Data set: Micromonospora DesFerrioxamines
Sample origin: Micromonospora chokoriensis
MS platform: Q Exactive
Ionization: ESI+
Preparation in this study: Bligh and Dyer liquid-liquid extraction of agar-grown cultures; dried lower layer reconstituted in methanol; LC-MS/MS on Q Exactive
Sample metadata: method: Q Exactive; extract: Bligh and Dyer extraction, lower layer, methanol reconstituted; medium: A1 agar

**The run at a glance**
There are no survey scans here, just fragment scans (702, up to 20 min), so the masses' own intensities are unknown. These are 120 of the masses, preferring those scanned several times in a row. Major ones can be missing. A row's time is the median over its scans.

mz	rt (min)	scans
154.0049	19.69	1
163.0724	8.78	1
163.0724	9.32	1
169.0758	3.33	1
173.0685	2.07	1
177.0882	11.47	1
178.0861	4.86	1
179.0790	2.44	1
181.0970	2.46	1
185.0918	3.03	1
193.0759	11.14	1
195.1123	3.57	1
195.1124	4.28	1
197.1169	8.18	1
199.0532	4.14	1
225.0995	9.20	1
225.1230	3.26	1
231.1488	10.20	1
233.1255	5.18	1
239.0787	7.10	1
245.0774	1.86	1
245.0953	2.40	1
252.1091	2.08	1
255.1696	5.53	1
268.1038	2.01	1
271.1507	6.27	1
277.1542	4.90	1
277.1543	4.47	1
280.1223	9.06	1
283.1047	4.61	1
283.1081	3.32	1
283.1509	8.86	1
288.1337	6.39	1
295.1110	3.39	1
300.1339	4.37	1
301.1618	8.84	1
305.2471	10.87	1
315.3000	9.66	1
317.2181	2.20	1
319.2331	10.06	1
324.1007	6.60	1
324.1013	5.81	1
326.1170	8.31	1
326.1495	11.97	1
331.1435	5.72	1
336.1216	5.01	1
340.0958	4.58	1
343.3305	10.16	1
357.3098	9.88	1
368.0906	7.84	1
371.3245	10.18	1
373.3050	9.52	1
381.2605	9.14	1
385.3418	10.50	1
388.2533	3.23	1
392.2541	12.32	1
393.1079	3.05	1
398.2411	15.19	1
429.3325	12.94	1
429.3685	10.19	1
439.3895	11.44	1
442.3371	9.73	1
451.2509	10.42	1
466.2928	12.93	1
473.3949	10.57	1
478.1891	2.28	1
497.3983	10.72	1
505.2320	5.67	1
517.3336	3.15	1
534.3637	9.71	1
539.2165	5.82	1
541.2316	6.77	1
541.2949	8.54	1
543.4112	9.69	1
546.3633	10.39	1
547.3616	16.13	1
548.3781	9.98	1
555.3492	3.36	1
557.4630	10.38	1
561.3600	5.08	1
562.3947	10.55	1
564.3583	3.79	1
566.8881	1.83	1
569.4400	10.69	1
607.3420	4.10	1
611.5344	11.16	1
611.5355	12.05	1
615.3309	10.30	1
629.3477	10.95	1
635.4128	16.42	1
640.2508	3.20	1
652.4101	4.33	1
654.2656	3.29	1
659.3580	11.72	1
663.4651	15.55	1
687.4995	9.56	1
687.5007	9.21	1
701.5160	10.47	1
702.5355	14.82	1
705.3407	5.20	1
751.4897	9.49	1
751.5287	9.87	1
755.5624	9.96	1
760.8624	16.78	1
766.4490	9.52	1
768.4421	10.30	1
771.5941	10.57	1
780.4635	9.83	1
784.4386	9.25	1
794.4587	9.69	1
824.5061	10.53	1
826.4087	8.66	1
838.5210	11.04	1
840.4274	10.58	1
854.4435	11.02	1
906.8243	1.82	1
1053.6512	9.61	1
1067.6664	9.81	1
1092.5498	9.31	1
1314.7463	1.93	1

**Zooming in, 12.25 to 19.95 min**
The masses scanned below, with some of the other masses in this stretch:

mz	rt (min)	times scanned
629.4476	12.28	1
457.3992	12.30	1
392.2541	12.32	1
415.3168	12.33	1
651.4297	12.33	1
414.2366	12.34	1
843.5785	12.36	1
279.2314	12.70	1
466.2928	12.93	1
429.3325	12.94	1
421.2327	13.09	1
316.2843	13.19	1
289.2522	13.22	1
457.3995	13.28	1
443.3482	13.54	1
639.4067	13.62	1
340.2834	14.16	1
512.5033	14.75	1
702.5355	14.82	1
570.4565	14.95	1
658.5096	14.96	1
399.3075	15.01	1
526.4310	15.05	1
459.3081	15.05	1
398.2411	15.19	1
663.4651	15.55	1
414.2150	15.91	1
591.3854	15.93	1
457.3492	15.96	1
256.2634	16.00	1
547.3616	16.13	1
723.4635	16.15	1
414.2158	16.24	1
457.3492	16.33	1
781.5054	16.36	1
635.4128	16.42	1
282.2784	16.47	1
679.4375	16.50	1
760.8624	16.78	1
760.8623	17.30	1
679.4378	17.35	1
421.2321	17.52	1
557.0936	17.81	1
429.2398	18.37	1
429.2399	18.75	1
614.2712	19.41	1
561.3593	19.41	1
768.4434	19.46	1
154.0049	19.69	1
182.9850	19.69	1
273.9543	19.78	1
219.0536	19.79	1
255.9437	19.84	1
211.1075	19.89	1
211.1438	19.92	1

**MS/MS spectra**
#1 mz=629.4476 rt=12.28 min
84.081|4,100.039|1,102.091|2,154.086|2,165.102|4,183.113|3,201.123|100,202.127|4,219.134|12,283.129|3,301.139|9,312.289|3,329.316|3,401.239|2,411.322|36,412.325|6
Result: Likely formula C32H60N4O8 ([M+H]+, ion C32H61N4O8+). Confidence 0.97.
Assigned peaks:
411.322 C23H43N2O4+
301.139 C13H21N2O6+
219.134 C9H19N2O4+
201.123 C9H17N2O3+
Chance of each structure for C32H60N4O8 [M+H]+:
CC(C)CCCCCCCCCCC(=O)N(O)CCCCCNC(=O)CCC(=O)N(O)CCCCCNC(=O)CCC(=O)O (0.14)
CCCCCCCCCCCCCC(=O)N(O)CCCCCNC(=O)CCC(=O)N(O)CCCCCNC(=O)CCC(=O)O (in silico) (0.05)
something else (0.81)

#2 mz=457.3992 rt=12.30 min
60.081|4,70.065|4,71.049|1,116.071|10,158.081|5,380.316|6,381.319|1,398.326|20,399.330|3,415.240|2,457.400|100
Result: Mass differences fit C3H9N to 398.326. Formula candidates: C26H53N2O4+ 0.73. If right, neutral C26H52N2O4, [M+H]+. If C26H53N2O4+: fragments: 398.326 C23H44NO4+, 380.316 C23H42NO3+, 158.081 C7H12NO3+, 116.071 C5H10NO2+, 70.065 C4H8N+, 60.081 C3H10N+. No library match.

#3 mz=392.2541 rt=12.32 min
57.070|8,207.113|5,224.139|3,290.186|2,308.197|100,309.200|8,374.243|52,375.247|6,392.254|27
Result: Likely formula C21H33N3O4 ([M+H]+, ion C21H34N3O4+). Confidence 0.75.
Assigned peaks:
392.254 precursor
374.243 C21H32N3O3+ (loss of H2O)
308.197 C16H26N3O3+ (loss of C5H8O)
207.113 C11H15N2O2+
57.070 C4H9+
Chance of each structure for C21H33N3O4 [M+H]+:
CC(C)(C)C(=O)Nc1cc(NC(=O)C(C)(C)C)c(O)c(NC(=O)C(C)(C)C)c1 (in silico) (0.19)
something else (0.81)

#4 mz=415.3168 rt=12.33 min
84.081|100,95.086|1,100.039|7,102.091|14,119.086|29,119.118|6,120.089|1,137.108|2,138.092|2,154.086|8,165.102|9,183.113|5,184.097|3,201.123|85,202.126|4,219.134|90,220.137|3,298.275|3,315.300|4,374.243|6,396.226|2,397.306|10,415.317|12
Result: Tentative composition C22H43N2O5+. Confidence 0.73.
Assigned peaks:
415.317 precursor
397.306 C22H41N2O4+ (loss of H2O)
315.300 C18H39N2O2+
219.134 C9H19N2O4+
201.123 C9H17N2O3+
183.113 C9H15N2O2+
165.102 C9H13N2O+
154.086 C8H12NO2+
119.118 C5H15N2O+
119.086 C9H11+
102.091 C5H12NO+
100.039 C4H6NO2+
84.081 C5H10N+

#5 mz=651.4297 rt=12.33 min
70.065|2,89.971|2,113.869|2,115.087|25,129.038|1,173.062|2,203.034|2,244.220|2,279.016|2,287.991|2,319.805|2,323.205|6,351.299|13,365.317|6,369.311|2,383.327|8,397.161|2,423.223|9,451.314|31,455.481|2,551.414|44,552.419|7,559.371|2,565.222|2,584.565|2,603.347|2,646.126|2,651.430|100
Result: Comes out with scan 1, and the two masses fit one molecule, C32H60N4O8, as [M+H]+ there and [M+Na]+ here. That would make the ion C32H60N4NaO8+.
Assigned peaks:
651.430 precursor
551.414 C28H56N4NaO5+
451.314 C23H44N2NaO5+
383.327 C22H43N2O3+
369.311 C21H41N2O3+
351.299 C19H40N2NaO2+
115.087 C5H11N2O+
70.065 C4H8N+
Chance of each structure for C32H60N4O8 [M+Na]+:
CC(C)CCCCCCCCCCC(=O)N(O)CCCCCNC(=O)CCC(=O)N(O)CCCCCNC(=O)CCC(=O)O (0.22)
CCCCCCCCCCCCCC(=O)N(O)CCCCCNC(=O)CCC(=O)N(O)CCCCCNC(=O)CCC(=O)O (in silico) (0.05)
something else (0.73)

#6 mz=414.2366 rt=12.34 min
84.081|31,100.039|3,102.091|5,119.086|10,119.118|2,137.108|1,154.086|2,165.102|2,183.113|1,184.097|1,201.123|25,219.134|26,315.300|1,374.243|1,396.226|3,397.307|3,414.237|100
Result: Appears at about the same time as scan 3, and together they fit one molecule, C21H33N3O4, as [M+H]+ there and [M+Na]+ here. That would make the ion C21H33N3NaO4+.
Assigned peaks:
414.237 precursor
396.226 C21H31N3NaO3+ (loss of H2O)
219.134 C9H19N2O4+
201.123 C9H17N2O3+
165.102 C9H13N2O+
154.086 C8H12NO2+
119.118 C5H15N2O+
119.086 C9H11+
102.091 C5H12NO+
100.039 C4H6NO2+
84.081 C5H10N+

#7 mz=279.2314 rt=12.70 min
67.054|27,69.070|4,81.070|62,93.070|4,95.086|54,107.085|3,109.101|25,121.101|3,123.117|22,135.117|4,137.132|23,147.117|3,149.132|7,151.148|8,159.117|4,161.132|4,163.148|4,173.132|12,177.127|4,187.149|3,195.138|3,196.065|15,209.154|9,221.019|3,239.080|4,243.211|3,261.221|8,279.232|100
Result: Composition C18H31O2+; not identified further. Confidence 1.00. Likely class: Fatty Acyls.
Assigned peaks:
279.232 precursor
261.221 C18H29O+ (loss of H2O)
243.211 C18H27+ (loss of 2 H2O)
209.154 C13H21O2+ (loss of C5H10)
195.138 C12H19O2+ (loss of C6H12)
177.127 C12H17O+
163.148 C12H19+
161.132 C12H17+
151.148 C11H19+
149.132 C11H17+
147.117 C11H15+
137.132 C10H17+
135.117 C10H15+
123.117 C9H15+
121.101 C9H13+
109.101 C8H13+
107.085 C8H11+
95.086 C7H11+
93.070 C7H9+
81.070 C6H9+
69.070 C5H9+
67.054 C5H7+

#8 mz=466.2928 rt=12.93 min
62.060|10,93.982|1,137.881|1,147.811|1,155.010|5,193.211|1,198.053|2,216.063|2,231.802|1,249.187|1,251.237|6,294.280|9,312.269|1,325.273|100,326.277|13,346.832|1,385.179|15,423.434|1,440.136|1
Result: Lipid: LPE 17:1 (C22H44NO7P, [M+H]+).
Assigned peaks:
325.273 C20H37O3+
294.280 C19H36NO+
251.237 C17H31O+
155.010 C3H8O5P+
62.060 C2H8NO+

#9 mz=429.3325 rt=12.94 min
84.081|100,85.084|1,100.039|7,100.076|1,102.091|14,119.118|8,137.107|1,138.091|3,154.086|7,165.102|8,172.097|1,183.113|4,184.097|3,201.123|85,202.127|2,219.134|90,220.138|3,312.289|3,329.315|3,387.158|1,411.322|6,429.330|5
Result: Formula candidates: C23H45N2O5+ 0.88. If right, neutral C23H44N2O5, [M+H]+. If C23H45N2O5+: peaks explained: 411.322 C23H43N2O4+, 219.134 C9H19N2O4+, 201.123 C9H17N2O3+, 165.102 C9H13N2O+, 154.086 C8H12NO2+, 119.118 C5H15N2O+, 102.091 C5H12NO+, 100.039 C4H6NO2+, 84.081 C5H10N+. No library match.

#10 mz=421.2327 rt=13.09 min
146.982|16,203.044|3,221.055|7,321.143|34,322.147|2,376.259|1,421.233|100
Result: Likely formula C18H39O7P ([M+Na]+, ion C18H39NaO7P+). Confidence 1.00.
Assigned peaks:
421.233 precursor
321.143 C12H27NaO6P+
221.055 C6H15NaO5P+
203.044 C6H13NaO4P+
146.982 C2H5NaO4P+
Chance of each structure for C18H39O7P [M+Na]+:
Tri(butoxyethyl)phosphate, CCCCOCCOP(=O)(OCCOCCCC)OCCOCCCC (0.10)
something else (0.90)

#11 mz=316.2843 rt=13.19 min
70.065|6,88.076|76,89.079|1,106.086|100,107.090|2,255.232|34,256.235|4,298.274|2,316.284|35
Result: [M+H]+ of C18H37NO3; a weak lead is N,N-bis(2-hydroxyethyl)tetradecanamide, CCCCCCCCCCCCCC(=O)N(CCO)CCO or something close to it. Confidence 0.62.
Assigned peaks:
316.284 precursor
255.232 C16H31O2+ (loss of C2H7NO)
106.086 C4H12NO2+
88.076 C4H10NO+
70.065 C4H8N+

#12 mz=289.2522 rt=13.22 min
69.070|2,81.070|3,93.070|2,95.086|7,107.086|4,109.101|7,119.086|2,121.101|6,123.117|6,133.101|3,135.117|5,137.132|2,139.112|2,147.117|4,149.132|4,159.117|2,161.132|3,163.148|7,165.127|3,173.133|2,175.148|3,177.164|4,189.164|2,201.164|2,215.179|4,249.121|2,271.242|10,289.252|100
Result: Composition C20H33O+; not identified further. Confidence 1.00. Likely class: Prenol lipids.
Assigned peaks:
289.252 precursor
271.242 C20H31+ (loss of H2O)
215.179 C16H23+ (loss of C4H10O)
201.164 C15H21+ (loss of C5H12O)
189.164 C14H21+
177.164 C13H21+
175.148 C13H19+
173.133 C13H17+
165.127 C11H17O+
163.148 C12H19+
161.132 C12H17+
159.117 C12H15+
149.132 C11H17+
147.117 C11H15+
139.112 C9H15O+
137.132 C10H17+
135.117 C10H15+
133.101 C10H13+
123.117 C9H15+
121.101 C9H13+
119.086 C9H11+
109.101 C8H13+
107.086 C8H11+
95.086 C7H11+
93.070 C7H9+
81.070 C6H9+
69.070 C5H9+

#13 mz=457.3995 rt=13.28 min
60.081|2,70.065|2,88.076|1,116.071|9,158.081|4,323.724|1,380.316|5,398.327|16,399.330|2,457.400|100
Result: Mass differences fit C3H9N to 398.327. Formula candidates: C26H53N2O4+ 0.78. If right, neutral C26H52N2O4, [M+H]+. If C26H53N2O4+: peaks explained: 398.327 C23H44NO4+, 380.316 C23H42NO3+, 158.081 C7H12NO3+, 116.071 C5H10NO2+, 70.065 C4H8N+, 60.081 C3H10N+. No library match.

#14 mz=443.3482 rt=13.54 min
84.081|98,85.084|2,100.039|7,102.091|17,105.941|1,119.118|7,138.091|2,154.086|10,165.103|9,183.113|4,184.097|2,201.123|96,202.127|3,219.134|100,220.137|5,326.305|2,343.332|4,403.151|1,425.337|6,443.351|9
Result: Likely formula C24H46N2O5 ([M+H]+, ion C24H47N2O5+). Confidence 0.71.
Assigned peaks:
443.351 precursor
425.337 C24H45N2O4+ (loss of H2O)
343.332 C20H43N2O2+
219.134 C9H19N2O4+
201.123 C9H17N2O3+
165.103 C9H13N2O+
154.086 C8H12NO2+
119.118 C5H15N2O+
102.091 C5H12NO+
100.039 C4H6NO2+
84.081 C5H10N+

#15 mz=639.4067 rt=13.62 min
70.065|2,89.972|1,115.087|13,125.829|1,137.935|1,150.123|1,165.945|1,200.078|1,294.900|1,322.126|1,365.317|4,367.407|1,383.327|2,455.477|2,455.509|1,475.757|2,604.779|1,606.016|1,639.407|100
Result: Low-mass fragments fit 150.123 C5H16N3O2+, 115.087 C5H11N2O+, 70.065 C4H8N+. No confident formula. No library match.

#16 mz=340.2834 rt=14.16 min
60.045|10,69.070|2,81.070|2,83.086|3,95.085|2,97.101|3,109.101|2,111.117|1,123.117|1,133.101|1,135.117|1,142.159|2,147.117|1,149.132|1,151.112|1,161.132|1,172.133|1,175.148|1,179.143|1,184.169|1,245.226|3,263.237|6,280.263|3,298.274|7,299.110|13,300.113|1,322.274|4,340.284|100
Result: Tentative composition C20H38NO3+. Confidence 0.53.
Assigned peaks:
340.284 precursor
322.274 C20H36NO2+ (loss of H2O)
298.274 C18H36NO2+ (loss of C2H2O)
280.263 C18H34NO+ (loss of C2H4O2)
263.237 C18H31O+ (loss of C2H7NO2)
245.226 C18H29+
184.169 C11H22NO+
179.143 C12H19O+
175.148 C13H19+
172.133 C9H18NO2+
161.132 C12H17+
151.112 C10H15O+
149.132 C11H17+
147.117 C11H15+
142.159 C9H20N+
135.117 C10H15+
133.101 C10H13+
123.117 C9H15+
111.117 C8H15+
109.101 C8H13+
97.101 C7H13+
95.085 C7H11+
83.086 C6H11+
81.070 C6H9+
69.070 C5H9+
60.045 C2H6NO+

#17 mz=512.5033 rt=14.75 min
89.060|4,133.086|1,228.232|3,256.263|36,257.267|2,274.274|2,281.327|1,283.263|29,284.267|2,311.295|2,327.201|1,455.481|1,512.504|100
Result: Composition C32H66NO3+; not identified further. Confidence 0.94.
Assigned peaks:
512.504 precursor
311.295 C20H39O2+
283.263 C18H35O2+
274.274 C16H36NO2+
256.263 C16H34NO+
228.232 C14H30NO+

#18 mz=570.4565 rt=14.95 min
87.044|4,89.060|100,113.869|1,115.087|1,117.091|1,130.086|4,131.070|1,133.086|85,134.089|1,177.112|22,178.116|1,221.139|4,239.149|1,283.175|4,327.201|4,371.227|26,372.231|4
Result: Likely formula C29H60O9 ([M+NH4]+, ion C29H64NO9+). Confidence 0.96.
Assigned peaks:
371.227 C16H35O9+
327.201 C14H31O8+
283.175 C12H27O7+
177.112 C8H17O4+
133.086 C6H13O3+
89.060 C4H9O2+
Chance of each structure for C29H60O9 [M+NH4]+:
CCCCCCCCCCCC(C)OCCOCCOCCOCCOCCOCCOCCOCCO (0.26)
CCCCCCCCCCCCCOCCOCCOCCOCCOCCOCCOCCOCCO (0.14)
CCCCCCCCCCC(CC)OCCOCCOCCOCCOCCOCCOCCOCCO (in silico) (0.04)
CCCCCCC(CCCCCC)OCCOCCOCCOCCOCCOCCOCCOCCO (in silico) (0.03)
something else (0.53)

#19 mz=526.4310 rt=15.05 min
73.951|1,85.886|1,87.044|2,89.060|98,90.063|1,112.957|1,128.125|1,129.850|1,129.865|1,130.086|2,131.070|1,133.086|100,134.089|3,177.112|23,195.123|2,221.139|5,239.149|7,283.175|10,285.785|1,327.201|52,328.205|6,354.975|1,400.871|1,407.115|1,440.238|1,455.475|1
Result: Likely formula C27H56O8 ([M+NH4]+, ion C27H60NO8+). Confidence 0.99.
Assigned peaks:
327.201 C14H31O8+
283.175 C12H27O7+
239.149 C10H23O6+
Chance of each structure for C27H56O8 [M+NH4]+:
CCCCCCCCCCCCCOCCOCCOCCOCCOCCOCCOCCO (0.19)
CCCCCCCCCCCC(C)OCCOCCOCCOCCOCCOCCOCCO (in silico) (0.10)
something else (0.71)

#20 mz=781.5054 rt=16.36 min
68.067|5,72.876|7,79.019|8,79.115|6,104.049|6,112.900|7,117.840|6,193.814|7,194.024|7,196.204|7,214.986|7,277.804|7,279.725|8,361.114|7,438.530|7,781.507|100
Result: Tentative composition C38H78KO13+. This ion alone may not settle the call.

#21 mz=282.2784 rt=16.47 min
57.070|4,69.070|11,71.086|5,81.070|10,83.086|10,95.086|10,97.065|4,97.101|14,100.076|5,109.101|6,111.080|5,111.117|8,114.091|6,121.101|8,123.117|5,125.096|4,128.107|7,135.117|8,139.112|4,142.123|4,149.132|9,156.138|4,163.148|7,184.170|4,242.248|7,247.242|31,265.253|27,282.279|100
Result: Tentatively the lipid FA 18:1 amide (C18H35NO, [M+H]+). Confidence 0.51.
Assigned peaks:
282.279 precursor
265.253 C18H33O+ (loss of NH3)
247.242 C18H31+ (loss of H2O + NH3)
242.248 C15H32NO+ (loss of C3H4)
184.170 C11H22NO+ (loss of C7H14)
156.138 C9H18NO+
149.132 C11H17+
142.123 C8H16NO+
139.112 C9H15O+
135.117 C10H15+
128.107 C7H14NO+
125.096 C8H13O+
123.117 C9H15+
121.101 C9H13+
114.091 C6H12NO+
111.117 C8H15+
111.080 C7H11O+
109.101 C8H13+
100.076 C5H10NO+
97.101 C7H13+
97.065 C6H9O+
95.086 C7H11+
83.086 C6H11+
81.070 C6H9+
71.086 C5H11+
69.070 C5H9+
57.070 C4H9+

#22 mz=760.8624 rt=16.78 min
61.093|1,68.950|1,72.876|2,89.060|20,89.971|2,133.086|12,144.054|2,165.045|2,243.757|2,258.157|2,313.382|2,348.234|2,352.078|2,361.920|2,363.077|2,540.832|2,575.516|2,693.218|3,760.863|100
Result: Low-mass fragments fit 133.086 C6H13O3+, 89.060 C4H9O2+. No confident formula. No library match.

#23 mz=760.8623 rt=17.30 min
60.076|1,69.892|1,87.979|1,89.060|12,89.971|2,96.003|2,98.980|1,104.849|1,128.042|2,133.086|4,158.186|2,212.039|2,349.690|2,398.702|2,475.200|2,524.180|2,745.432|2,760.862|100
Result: Low-mass fragments fit 133.086 C6H13O3+, 89.060 C4H9O2+. No confident formula. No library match.

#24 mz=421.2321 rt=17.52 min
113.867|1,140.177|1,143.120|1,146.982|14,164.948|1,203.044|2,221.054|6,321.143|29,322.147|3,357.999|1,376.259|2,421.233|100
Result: Likely formula C18H39O7P ([M+Na]+, ion C18H39NaO7P+). Confidence 0.99.
Assigned peaks:
421.233 precursor
321.143 C12H27NaO6P+
221.054 C6H15NaO5P+
203.044 C6H13NaO4P+
146.982 C2H5NaO4P+

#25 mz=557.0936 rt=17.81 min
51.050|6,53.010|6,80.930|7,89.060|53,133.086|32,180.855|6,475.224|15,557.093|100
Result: Low-mass fragments fit 133.086 C6H13O3+, 89.060 C4H9O2+. Formula candidates: C26H21O14+ 0.13. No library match.

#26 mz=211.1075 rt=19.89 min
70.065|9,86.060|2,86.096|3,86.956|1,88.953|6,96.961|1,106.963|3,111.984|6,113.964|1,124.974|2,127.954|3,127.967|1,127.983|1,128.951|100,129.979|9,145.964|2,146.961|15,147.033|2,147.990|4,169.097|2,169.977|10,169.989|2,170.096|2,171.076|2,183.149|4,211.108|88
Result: Tentative composition C10H15N2O3+. The call may need more than this one scan.

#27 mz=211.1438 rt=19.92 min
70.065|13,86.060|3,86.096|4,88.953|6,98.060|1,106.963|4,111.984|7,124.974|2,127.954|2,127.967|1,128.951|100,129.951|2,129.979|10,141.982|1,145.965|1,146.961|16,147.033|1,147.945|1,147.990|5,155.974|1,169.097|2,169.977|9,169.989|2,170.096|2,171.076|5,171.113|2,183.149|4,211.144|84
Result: Composition C11H19N2O2+; not identified further.

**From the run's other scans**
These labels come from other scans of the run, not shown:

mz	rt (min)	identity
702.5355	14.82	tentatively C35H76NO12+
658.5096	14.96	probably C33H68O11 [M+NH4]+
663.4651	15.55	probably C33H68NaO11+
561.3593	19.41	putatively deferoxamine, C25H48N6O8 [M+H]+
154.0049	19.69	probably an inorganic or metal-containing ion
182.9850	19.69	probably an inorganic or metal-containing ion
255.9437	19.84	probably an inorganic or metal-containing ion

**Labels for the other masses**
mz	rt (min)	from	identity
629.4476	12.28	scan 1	probably C32H60N4O8 [M+H]+
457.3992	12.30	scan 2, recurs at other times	no label (perhaps background, or a peak's tail)
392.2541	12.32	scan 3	probably C21H33N3O4 [M+H]+
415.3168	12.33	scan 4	tentatively C22H43N2O5+
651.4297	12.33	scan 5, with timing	probably [M+Na]+ of the molecule that gives 629.4476 (C32H60N4O8)
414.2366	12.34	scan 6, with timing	probably [M+Na]+ of the molecule that gives 392.2541 (C21H33N3O4)
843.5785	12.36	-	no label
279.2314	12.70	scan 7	C18H31O2+
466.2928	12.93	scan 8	LPE 17:1, C22H44NO7P [M+H]+
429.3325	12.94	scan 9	no label
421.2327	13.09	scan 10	probably C18H39O7P [M+Na]+
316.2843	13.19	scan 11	tentatively N,N-bis(2-hydroxyethyl)tetradecanamide or an isomer, C18H37NO3 [M+H]+, usually a lab contaminant
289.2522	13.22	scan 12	C20H33O+
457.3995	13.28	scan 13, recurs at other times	no label (perhaps background, or a peak's tail)
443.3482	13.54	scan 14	probably C24H46N2O5 [M+H]+
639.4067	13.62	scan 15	no label
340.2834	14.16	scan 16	tentatively C20H38NO3+
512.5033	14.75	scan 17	C32H66NO3+
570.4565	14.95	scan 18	probably C29H60O9 [M+NH4]+
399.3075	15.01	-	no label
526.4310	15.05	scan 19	probably C27H56O8 [M+NH4]+
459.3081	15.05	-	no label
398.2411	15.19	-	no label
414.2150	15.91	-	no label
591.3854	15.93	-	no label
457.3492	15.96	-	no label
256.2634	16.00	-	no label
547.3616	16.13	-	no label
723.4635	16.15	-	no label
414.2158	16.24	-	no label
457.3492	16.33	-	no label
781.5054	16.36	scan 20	tentatively C38H78KO13+
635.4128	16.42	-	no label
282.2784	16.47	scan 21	tentatively FA 18:1 amide, C18H35NO [M+H]+, usually a lab contaminant
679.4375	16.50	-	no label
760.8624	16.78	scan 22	no label
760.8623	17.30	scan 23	no label
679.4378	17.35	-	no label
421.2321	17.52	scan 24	probably C18H39O7P [M+Na]+
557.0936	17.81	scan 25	no label
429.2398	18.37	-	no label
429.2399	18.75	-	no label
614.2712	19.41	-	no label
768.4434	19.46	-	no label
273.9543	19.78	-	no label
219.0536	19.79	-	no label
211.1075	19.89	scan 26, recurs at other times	tentatively C10H15N2O3+ (perhaps background, or a peak's tail)
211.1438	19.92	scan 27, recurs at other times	probably C11H19N2O2+ (perhaps background, or a peak's tail)

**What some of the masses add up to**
- At 12.28 min, 2 masses probably come from one molecule, C32H60N4O8: 629.4476 [M+H]+ and 651.4297 [M+Na]+.
- At 12.32 min, 2 masses probably come from one molecule, C21H33N3O4: 392.2541 [M+H]+ and 414.2366 [M+Na]+.